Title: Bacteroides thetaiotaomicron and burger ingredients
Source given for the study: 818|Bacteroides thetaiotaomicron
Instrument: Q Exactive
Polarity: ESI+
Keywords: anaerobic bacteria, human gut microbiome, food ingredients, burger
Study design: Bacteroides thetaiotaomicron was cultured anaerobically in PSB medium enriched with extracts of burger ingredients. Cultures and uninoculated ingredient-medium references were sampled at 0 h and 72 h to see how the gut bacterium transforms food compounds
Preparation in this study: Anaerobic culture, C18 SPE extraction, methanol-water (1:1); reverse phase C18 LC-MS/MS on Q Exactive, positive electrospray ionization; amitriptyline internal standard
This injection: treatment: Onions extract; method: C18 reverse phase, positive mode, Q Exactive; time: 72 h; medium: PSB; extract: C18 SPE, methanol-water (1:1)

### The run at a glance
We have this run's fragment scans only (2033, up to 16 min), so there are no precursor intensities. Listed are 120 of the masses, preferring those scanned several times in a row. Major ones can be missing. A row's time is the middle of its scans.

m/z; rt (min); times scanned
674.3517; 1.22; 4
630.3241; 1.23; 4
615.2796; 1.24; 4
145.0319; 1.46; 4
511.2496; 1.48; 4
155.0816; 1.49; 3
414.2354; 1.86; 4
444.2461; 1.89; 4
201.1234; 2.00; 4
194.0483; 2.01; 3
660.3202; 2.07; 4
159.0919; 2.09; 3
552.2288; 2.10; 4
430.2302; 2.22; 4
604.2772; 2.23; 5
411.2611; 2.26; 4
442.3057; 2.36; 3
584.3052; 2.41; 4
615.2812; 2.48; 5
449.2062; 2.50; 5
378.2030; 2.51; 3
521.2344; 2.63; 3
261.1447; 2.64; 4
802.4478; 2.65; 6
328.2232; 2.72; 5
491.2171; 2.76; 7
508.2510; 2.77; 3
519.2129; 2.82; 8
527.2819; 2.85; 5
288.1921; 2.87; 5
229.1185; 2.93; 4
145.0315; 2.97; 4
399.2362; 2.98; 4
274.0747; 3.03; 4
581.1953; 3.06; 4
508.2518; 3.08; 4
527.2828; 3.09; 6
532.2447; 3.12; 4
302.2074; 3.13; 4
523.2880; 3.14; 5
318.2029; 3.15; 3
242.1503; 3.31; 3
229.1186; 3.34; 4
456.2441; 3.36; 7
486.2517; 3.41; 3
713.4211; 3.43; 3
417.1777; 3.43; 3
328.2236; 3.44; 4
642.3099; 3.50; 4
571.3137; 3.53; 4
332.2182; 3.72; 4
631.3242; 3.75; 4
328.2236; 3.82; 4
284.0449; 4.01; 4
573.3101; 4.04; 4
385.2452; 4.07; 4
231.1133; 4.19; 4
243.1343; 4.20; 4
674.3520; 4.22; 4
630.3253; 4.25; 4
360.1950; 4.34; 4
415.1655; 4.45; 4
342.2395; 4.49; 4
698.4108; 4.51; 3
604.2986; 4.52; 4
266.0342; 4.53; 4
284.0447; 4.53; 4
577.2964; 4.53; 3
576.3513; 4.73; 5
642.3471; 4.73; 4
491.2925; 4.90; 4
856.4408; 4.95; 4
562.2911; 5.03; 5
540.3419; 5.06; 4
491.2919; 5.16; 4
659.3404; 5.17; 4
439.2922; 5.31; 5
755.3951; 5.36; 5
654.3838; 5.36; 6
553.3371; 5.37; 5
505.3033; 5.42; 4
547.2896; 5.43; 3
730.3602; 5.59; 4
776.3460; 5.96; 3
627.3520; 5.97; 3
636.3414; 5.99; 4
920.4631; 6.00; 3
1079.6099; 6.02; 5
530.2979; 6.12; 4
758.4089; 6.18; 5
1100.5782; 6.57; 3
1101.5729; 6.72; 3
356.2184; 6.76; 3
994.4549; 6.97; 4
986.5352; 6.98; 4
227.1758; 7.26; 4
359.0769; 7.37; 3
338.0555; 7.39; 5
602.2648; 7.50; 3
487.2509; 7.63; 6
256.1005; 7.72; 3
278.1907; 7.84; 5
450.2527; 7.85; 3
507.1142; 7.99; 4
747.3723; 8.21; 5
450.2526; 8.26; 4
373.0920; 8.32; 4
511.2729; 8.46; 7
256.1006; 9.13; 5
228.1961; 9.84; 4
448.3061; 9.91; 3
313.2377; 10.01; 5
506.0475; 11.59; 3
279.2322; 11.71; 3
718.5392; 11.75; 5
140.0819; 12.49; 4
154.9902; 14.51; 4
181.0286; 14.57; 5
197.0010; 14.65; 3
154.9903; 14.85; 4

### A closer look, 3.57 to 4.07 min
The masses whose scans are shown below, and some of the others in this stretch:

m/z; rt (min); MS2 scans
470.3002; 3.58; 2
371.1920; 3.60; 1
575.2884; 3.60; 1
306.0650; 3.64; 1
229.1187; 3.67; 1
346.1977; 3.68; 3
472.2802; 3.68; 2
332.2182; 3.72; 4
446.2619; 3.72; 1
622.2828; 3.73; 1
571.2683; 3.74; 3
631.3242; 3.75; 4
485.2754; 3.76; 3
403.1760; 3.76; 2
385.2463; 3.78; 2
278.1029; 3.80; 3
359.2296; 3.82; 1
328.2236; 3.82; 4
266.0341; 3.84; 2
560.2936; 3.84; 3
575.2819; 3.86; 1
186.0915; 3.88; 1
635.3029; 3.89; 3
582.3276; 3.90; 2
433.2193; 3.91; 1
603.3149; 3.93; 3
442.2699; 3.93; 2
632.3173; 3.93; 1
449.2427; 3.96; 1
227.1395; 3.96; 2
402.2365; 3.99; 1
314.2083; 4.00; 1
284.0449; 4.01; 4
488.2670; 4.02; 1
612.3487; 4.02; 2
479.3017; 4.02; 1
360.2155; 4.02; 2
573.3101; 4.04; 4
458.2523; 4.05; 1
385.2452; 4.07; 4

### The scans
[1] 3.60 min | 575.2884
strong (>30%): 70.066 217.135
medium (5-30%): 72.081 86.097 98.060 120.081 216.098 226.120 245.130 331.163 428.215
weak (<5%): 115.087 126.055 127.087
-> Small ions: 120.081 C8H10N+, 98.060 C5H8NO+, 86.097 C5H12N+, 72.081 C4H10N+, 70.066 C4H8N+. Often a marker: 120.081 (phenylalanine immonium), 70.066 (proline immonium); isomers are possible.

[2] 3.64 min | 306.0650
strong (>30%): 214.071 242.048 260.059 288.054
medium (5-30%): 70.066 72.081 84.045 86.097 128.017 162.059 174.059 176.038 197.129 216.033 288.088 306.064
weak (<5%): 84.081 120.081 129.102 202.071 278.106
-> Ion formula probably C11H16NO7S+. (p = 0.77).
Annotated peaks:
70.066 = C4H8N+
72.081 = C4H10N+
84.045 = C4H6NO+
84.081 = C5H10N+
86.097 = C5H12N+
120.081 = C8H10N+
128.017 = C5H6NOS+
162.059 = C6H12NO2S+
174.059 = C7H12NO2S+
176.038 = C6H10NO3S+
202.071 = C8H12NO5+
214.071 = C9H12NO5+ (C2H4O2S lost)
216.033 = C8H10NO4S+ (C3H6O3 lost)
242.048 = C10H12NO4S+ (CH2O2 + H2O lost)
260.059 = C10H14NO5S+ (CH2O2 lost)
288.054 = C11H14NO6S+ (H2O lost)
306.064 = C11H16NO7S+ precursor

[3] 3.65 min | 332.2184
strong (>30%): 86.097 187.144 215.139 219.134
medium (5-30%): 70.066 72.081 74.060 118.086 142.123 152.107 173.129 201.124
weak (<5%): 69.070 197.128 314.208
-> Tentatively Ile-Thr-Val, CCC(C)C(N)C(=O)NC(C(=O)NC(C(=O)O)C(C)C)C(C)O or a related isomer (C15H29N3O5, [M+H]+). (p = 0.52).
Ranked candidates for C15H29N3O5 [M+H]+:
Ile-Thr-Val, CCC(C)C(N)C(=O)NC(C(=O)NC(C(=O)O)C(C)C)C(C)O (0.41)
Leu-Thr-Val, CC(C)CC(N)C(=O)NC(C(=O)NC(C(=O)O)C(C)C)C(C)O (0.07)
something else (0.52)
Annotated peaks:
69.070 = C5H9+
70.066 = C4H8N+
72.081 = C4H10N+
74.060 = C3H8NO+
86.097 = C5H12N+
118.086 = C5H12NO2+
142.123 = C8H16NO+
152.107 = C9H14NO+
173.129 = C8H17N2O2+
187.144 = C9H19N2O2+
197.128 = C10H17N2O2+
201.124 = C9H17N2O3+
215.139 = C10H19N2O3+
219.134 = C9H19N2O4+
314.208 = C15H28N3O4+ (H2O lost)

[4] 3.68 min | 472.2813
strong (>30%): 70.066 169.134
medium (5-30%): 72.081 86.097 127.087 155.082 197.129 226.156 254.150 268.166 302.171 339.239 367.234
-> Small ions: 169.134 C9H17N2O+, 155.082 C7H11N2O2+, 127.087 C6H11N2O+, 86.097 C5H12N+, 72.081 C4H10N+, 70.066 C4H8N+. Often a marker: 86.097 (leucine or isoleucine immonium), 70.066 (proline immonium); isomers are possible. Ranked ion formulas (unconfirmed): C26H38N3O5+, score 0.37.

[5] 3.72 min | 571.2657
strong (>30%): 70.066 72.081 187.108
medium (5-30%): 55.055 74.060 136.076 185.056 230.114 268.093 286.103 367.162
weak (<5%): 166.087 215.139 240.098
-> Ion formula probably C23H39N8O7S+. The call may need more than this one scan. (p = 0.75).
Ranked candidates for C23H38N8O7S [M+H]+:
CSCCC(NC(=O)C(NC(=O)CNC(=O)C(CCC(N)=O)NC(=O)C(N)Cc1cnc[nH]1)C(C)C)C(=O)O (0.44)
something else (0.56)
Annotated peaks:
55.055 = C4H7+
70.066 = C4H8N+
72.081 = C4H10N+
74.060 = C3H8NO+
136.076 = C8H10NO+
185.056 = C7H9N2O4+
187.108 = C8H15N2O3+
215.139 = C10H19N2O3+
230.114 = C9H16N3O4+
240.098 = C10H14N3O4+
268.093 = C11H14N3O5+
367.162 = C16H23N4O6+

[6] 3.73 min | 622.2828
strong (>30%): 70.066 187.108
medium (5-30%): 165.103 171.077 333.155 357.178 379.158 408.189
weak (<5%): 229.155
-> C27H40N7O10+; most likely C27H39N7O10 as [M+H]+. No structure assigned. (p = 0.90). Likely class: Polypeptides.
Ranked candidates for C27H39N7O10 [M+H]+:
CC(NC(=O)C1CCCN1C(=O)CNC(=O)C1CC(O)CN1C(=O)C1CCCN1C(=O)CNC(=O)C1CCC(=O)N1)C(=O)O (in silico) (0.18)
something else (0.82)
Annotated peaks:
70.066 = C4H8N+
165.103 = C9H13N2O+
171.077 = C7H11N2O3+
187.108 = C8H15N2O3+
229.155 = C11H21N2O3+
333.155 = C15H25O8+
357.178 = C15H25N4O6+
379.158 = C12H23N6O8+
408.189 = C18H26N5O6+

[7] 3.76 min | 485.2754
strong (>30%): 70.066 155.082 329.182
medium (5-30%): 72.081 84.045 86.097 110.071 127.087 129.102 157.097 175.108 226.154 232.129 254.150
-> Small ions: 157.097 C7H13N2O2+, 155.082 C7H11N2O2+, 129.102 C6H13N2O+, 127.087 C6H11N2O+, 110.071 C5H8N3+, 86.097 C5H12N+, 84.045 C4H6NO+, 72.081 C4H10N+, 70.066 C4H8N+. Often a marker: 70.066 (proline immonium); isomers are possible.

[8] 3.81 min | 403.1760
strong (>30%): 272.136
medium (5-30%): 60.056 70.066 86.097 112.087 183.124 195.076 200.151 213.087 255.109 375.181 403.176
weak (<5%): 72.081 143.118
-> Ion formula probably C15H27N6O5S+. (p = 0.64).
Ranked candidates for C15H28N6O6S [M+H-H2O]+:
Arg-Asp-Met, CSCCC(NC(=O)C(CC(=O)O)NC(=O)C(N)CCCN=C(N)N)C(=O)O (0.47)
something else (0.53)
Annotated peaks:
70.066 = C4H8N+
72.081 = C4H10N+
86.097 = C5H12N+
112.087 = C5H10N3+
143.118 = C7H15N2O+
183.124 = C8H15N4O+
195.076 = C9H11N2O3+
200.151 = C8H18N5O+
213.087 = C9H13N2O4+
255.109 = C10H15N4O4+
272.136 = C10H18N5O4+
375.181 = C14H27N6O4S+ (CO lost)
403.176 = C15H27N6O5S+ precursor

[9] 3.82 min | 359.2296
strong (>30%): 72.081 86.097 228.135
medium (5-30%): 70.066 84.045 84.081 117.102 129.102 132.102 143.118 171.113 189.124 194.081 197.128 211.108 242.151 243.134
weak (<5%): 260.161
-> Tentatively Leu-Gln-Val, CC(C)CC(N)C(=O)NC(CCC(N)=O)C(=O)NC(C(=O)O)C(C)C or a related isomer (C16H30N4O5, [M+H]+). (p = 0.52).
Ranked candidates for C16H30N4O5 [M+H]+:
Leu-Gln-Val, CC(C)CC(N)C(=O)NC(CCC(N)=O)C(=O)NC(C(=O)O)C(C)C (0.07)
Val-Gln-Ile, CCC(C)C(NC(=O)C(CCC(N)=O)NC(=O)C(N)C(C)C)C(=O)O (0.05)
Val-Gln-Leu, CC(C)CC(NC(=O)C(CCC(N)=O)NC(=O)C(N)C(C)C)C(=O)O (0.04)
something else (0.84)
Annotated peaks:
70.066 = C4H8N+
72.081 = C4H10N+
84.045 = C4H6NO+
84.081 = C5H10N+
86.097 = C5H12N+
117.102 = C5H13N2O+
129.102 = C6H13N2O+
132.102 = C6H14NO2+
143.118 = C7H15N2O+
171.113 = C8H15N2O2+
189.124 = C8H17N2O3+
194.081 = C10H12NO3+
197.128 = C10H17N2O2+
211.108 = C10H15N2O3+
228.135 = C10H18N3O3+
242.151 = C11H20N3O3+
243.134 = C11H19N2O4+
260.161 = C11H22N3O4+ (C5H9NO lost)

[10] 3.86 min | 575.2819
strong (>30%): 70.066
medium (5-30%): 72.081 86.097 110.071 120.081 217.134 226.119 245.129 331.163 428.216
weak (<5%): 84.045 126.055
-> [M+H]+ of C27H38N6O8; probably NC(=O)CCC(NC(=O)C1CCCN1C(=O)C1CCCN1C(=O)C(N)Cc1ccccc1)C(=O)NC(CO)C(=O)O or a near isomer. (p = 0.72).
Annotated peaks:
70.066 = C4H8N+
72.081 = C4H10N+
84.045 = C4H6NO+
86.097 = C5H12N+
110.071 = C5H8N3+
120.081 = C8H10N+
126.055 = C6H8NO2+
217.134 = C13H17N2O+
226.119 = C10H16N3O3+
245.129 = C14H17N2O2+

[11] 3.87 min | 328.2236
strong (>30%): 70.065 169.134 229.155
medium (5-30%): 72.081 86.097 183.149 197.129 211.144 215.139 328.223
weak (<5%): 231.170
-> Tentatively Diprotin B, CC(C)CC(NC(=O)C1CCCN1C(=O)C(N)C(C)C)C(=O)O or a related isomer (C16H29N3O4, [M+H]+). (p = 0.52).
Ranked candidates for C16H29N3O4 [M+H]+:
Diprotin B, CC(C)CC(NC(=O)C1CCCN1C(=O)C(N)C(C)C)C(=O)O (0.30)
CCC(C)C(NC(=O)C1CCCN1C(=O)C(N)C(C)C)C(=O)O (0.11)
something else (0.59)
Annotated peaks:
70.065 = C4H8N+
72.081 = C4H10N+
86.097 = C5H12N+
169.134 = C9H17N2O+
183.149 = C10H19N2O+
197.129 = C10H17N2O2+
211.144 = C11H19N2O2+
215.139 = C10H19N2O3+
229.155 = C11H21N2O3+ (C5H9NO lost)
231.170 = C11H23N2O3+ (C5H7NO lost)
328.223 = C16H30N3O4+ precursor

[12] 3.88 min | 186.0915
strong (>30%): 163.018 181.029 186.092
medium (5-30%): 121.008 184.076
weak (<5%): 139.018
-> Ion formula probably C12H12NO+. The call may need more than this one scan. Some main peaks are unassigned, so the spectrum may be mixed.

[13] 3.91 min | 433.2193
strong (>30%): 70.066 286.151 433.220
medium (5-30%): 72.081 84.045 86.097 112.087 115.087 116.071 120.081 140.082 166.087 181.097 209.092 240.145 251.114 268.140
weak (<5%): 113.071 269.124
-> C20H29N6O5+; most likely C20H28N6O5 as [M+H]+. No structure assigned. (p = 0.85).
Ranked candidates:
N=C(N)NCCCC(NC(=O)C1CCC(=O)N1)C(=O)NC(Cc1ccccc1)C(=O)O as [M+H]+ (in silico) (0.16)
Glu-Arg-Phe, NC(N)=NCCCC(NC(=O)C(N)CCC(=O)O)C(=O)NC(Cc1ccccc1)C(=O)O as [M+H-H2O]+ (0.05)
something else (0.79)
Annotated peaks:
70.066 = C4H8N+
72.081 = C4H10N+
84.045 = C4H6NO+
86.097 = C5H12N+
112.087 = C5H10N3+
113.071 = C5H9N2O+
115.087 = C5H11N2O+
116.071 = C5H10NO2+
120.081 = C8H10N+
140.082 = C6H10N3O+
166.087 = C9H12NO2+
181.097 = C9H13N2O2+
209.092 = C10H13N2O3+
240.145 = C10H18N5O2+
251.114 = C11H15N4O3+
268.140 = C11H18N5O3+
269.124 = C11H17N4O4+
286.151 = C11H20N5O4+
433.220 = C20H29N6O5+ precursor

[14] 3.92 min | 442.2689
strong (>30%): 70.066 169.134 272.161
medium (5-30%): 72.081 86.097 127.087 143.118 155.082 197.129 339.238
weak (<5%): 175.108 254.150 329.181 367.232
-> Tentatively CCC(C)C(N)C(=O)N1CCCC1C(=O)NCC(=O)NC(C(=O)NCC(=O)O)C(C)C or a related isomer (C20H35N5O6, [M+H]+). (p = 0.51). Likely class: Polypeptides.
Annotated peaks:
70.066 = C4H8N+
72.081 = C4H10N+
86.097 = C5H12N+
127.087 = C6H11N2O+
143.118 = C7H15N2O+
155.082 = C7H11N2O2+
169.134 = C9H17N2O+
175.108 = C7H15N2O3+
197.129 = C10H17N2O2+
254.150 = C12H20N3O3+
272.161 = C12H22N3O4+
329.181 = C14H25N4O5+

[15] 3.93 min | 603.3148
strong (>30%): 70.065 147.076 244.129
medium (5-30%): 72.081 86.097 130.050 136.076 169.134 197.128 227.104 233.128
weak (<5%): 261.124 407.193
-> [M+H]+ of C29H42N6O8; probably CC(C)C(N)C(=O)N1CCCC1C(=O)NC(Cc1ccc(O)cc1)C(=O)N1CCCC1C(=O)NC(CCC(N)=O)C(=O)O or a near isomer. (p = 0.78). Likely class: Polypeptides.
Annotated peaks:
70.065 = C4H8N+
72.081 = C4H10N+
86.097 = C5H12N+
130.050 = C5H8NO3+
136.076 = C8H10NO+
147.076 = C5H11N2O3+
169.134 = C9H17N2O+
197.128 = C10H17N2O2+
233.128 = C13H17N2O2+
244.129 = C10H18N3O4+
261.124 = C14H17N2O3+
407.193 = C19H27N4O6+

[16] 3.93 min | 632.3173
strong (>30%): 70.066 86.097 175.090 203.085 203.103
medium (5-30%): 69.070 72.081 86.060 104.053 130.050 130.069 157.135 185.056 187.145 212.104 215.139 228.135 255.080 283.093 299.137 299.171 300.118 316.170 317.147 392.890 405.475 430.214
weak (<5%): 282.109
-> Small ions: 130.050 C5H8NO3+, 86.097 C5H12N+, 86.060 C4H8NO+, 72.081 C4H10N+, 70.066 C4H8N+, 69.070 C5H9+. Often a marker: 86.097 (leucine or isoleucine immonium), 70.066 (proline immonium); isomers are possible.

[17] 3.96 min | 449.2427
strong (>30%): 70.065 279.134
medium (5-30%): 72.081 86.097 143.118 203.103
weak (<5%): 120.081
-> Small ions: 143.118 C7H15N2O+, 86.097 C5H12N+, 72.081 C4H10N+, 70.065 C4H8N+. Often a marker: 70.065 (proline immonium); isomers are possible.

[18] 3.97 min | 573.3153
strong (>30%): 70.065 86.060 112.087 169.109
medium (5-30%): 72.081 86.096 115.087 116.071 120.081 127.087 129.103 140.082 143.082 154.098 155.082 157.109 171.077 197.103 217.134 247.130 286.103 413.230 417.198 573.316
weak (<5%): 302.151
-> Tentatively NC(N)=NCCCC(N)C(=O)NCC(=O)N1CCCC1C(=O)NC(Cc1ccccc1)C(=O)N1CCCC1C(=O)O or a related isomer (C27H40N8O6, [M+H]+). (p = 0.52).
Ranked candidates for C27H40N8O6 [M+H]+:
NC(N)=NCCCC(N)C(=O)NCC(=O)N1CCCC1C(=O)NC(Cc1ccccc1)C(=O)N1CCCC1C(=O)O (0.42)
something else (0.58)
Annotated peaks:
70.065 = C4H8N+
72.081 = C4H10N+
86.060 = C4H8NO+
86.096 = C5H12N+
112.087 = C5H10N3+
115.087 = C5H11N2O+
116.071 = C5H10NO2+
120.081 = C8H10N+
127.087 = C6H11N2O+
129.103 = C6H13N2O+
140.082 = C6H10N3O+
143.082 = C6H11N2O2+
154.098 = C7H12N3O+
155.082 = C7H11N2O2+
157.109 = C6H13N4O+
169.109 = C7H13N4O+
171.077 = C7H11N2O3+
217.134 = C13H17N2O+
286.103 = C11H16N3O6+
302.151 = C16H20N3O3+
413.230 = C21H29N6O3+
573.316 = C27H41N8O6+ precursor

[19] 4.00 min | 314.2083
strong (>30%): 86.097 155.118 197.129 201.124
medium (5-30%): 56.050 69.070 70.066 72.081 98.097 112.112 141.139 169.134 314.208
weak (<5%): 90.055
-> C15H28N3O4+; most likely C15H27N3O4 as [M+H]+. No structure assigned. (p = 0.78).
Annotated peaks:
56.050 = C3H6N+
69.070 = C5H9+
70.066 = C4H8N+
72.081 = C4H10N+
86.097 = C5H12N+
90.055 = C3H8NO2+
98.097 = C6H12N+
112.112 = C7H14N+
141.139 = C8H17N2+
155.118 = C8H15N2O+
169.134 = C9H17N2O+
197.129 = C10H17N2O2+
201.124 = C9H17N2O3+
314.208 = C15H28N3O4+ precursor

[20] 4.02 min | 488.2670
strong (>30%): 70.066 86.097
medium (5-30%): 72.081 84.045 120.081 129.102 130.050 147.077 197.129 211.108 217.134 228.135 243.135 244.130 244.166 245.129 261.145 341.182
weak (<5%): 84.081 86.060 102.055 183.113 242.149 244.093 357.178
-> Small ions: 147.077 C5H11N2O3+, 130.050 C5H8NO3+, 129.102 C6H13N2O+, 120.081 C8H10N+, 86.097 C5H12N+, 84.045 C4H6NO+, 72.081 C4H10N+, 70.066 C4H8N+. Often a marker: 120.081 (phenylalanine immonium), 86.097 (leucine or isoleucine immonium), 70.066 (proline immonium); isomers are possible.

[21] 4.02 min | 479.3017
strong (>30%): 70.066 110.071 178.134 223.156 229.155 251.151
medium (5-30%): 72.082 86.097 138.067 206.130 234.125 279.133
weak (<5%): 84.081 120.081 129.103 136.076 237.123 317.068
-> Small ions: 110.071 C5H8N3+, 86.097 C5H12N+, 70.066 C4H8N+. Often a marker: 110.071 (histidine immonium), 86.097 (leucine or isoleucine immonium), 70.066 (proline immonium); isomers are possible. Ranked ion formulas (unconfirmed): C28H39N4O3+, score 0.20.

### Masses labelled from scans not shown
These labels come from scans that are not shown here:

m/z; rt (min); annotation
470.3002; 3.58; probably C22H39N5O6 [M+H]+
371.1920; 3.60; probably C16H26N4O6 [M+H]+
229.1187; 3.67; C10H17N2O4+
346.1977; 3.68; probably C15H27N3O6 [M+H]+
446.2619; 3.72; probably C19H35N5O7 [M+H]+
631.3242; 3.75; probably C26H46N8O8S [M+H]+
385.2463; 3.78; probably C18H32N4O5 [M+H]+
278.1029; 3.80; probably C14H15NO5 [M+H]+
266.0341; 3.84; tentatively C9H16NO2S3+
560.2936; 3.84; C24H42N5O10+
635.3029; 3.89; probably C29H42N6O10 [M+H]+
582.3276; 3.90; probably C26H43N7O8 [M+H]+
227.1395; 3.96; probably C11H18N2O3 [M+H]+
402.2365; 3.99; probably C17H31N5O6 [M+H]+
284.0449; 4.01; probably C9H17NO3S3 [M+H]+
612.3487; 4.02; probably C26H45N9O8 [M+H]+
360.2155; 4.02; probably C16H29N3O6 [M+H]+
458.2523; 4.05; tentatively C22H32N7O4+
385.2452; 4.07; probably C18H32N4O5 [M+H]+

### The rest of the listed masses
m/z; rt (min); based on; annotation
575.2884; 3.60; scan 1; unlabelled
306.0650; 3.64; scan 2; tentatively C11H16NO7S+
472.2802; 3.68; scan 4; unlabelled
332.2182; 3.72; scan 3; tentatively Ile-Thr-Val or an isomer, C15H29N3O5 [M+H]+
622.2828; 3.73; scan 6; probably C27H39N7O10 [M+H]+
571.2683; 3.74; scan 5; tentatively C23H39N8O7S+
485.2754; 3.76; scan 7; unlabelled
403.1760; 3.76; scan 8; tentatively C15H27N6O5S+
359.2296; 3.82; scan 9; tentatively Leu-Gln-Val or an isomer, C16H30N4O5 [M+H]+
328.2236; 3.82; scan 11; tentatively Diprotin B or an isomer, C16H29N3O4 [M+H]+
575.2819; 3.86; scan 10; likely NC(=O)CCC(NC(=O)C1CCCN1C(=O)C1CCCN1C(=O)C(N)Cc1ccccc1)C(=O)NC(CO)C(=O)O or an isomer, C27H38N6O8 [M+H]+
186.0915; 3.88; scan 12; tentatively C12H12NO+ (the spectrum may be mixed)
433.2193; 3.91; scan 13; probably C20H28N6O5 [M+H]+
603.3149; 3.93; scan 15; likely CC(C)C(N)C(=O)N1CCCC1C(=O)NC(Cc1ccc(O)cc1)C(=O)N1CCCC1C(=O)NC(CCC(N)=O)C(=O)O or an isomer, C29H42N6O8 [M+H]+
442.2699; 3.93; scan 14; tentatively CCC(C)C(N)C(=O)N1CCCC1C(=O)NCC(=O)NC(C(=O)NCC(=O)O)C(C)C or an isomer, C20H35N5O6 [M+H]+
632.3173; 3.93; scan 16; unlabelled
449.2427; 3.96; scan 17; unlabelled
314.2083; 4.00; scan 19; probably C15H27N3O4 [M+H]+
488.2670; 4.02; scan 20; unlabelled
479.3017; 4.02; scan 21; unlabelled
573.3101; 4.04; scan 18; tentatively NC(N)=NCCCC(N)C(=O)NCC(=O)N1CCCC1C(=O)NC(Cc1ccccc1)C(=O)N1CCCC1C(=O)O or an isomer, C27H40N8O6 [M+H]+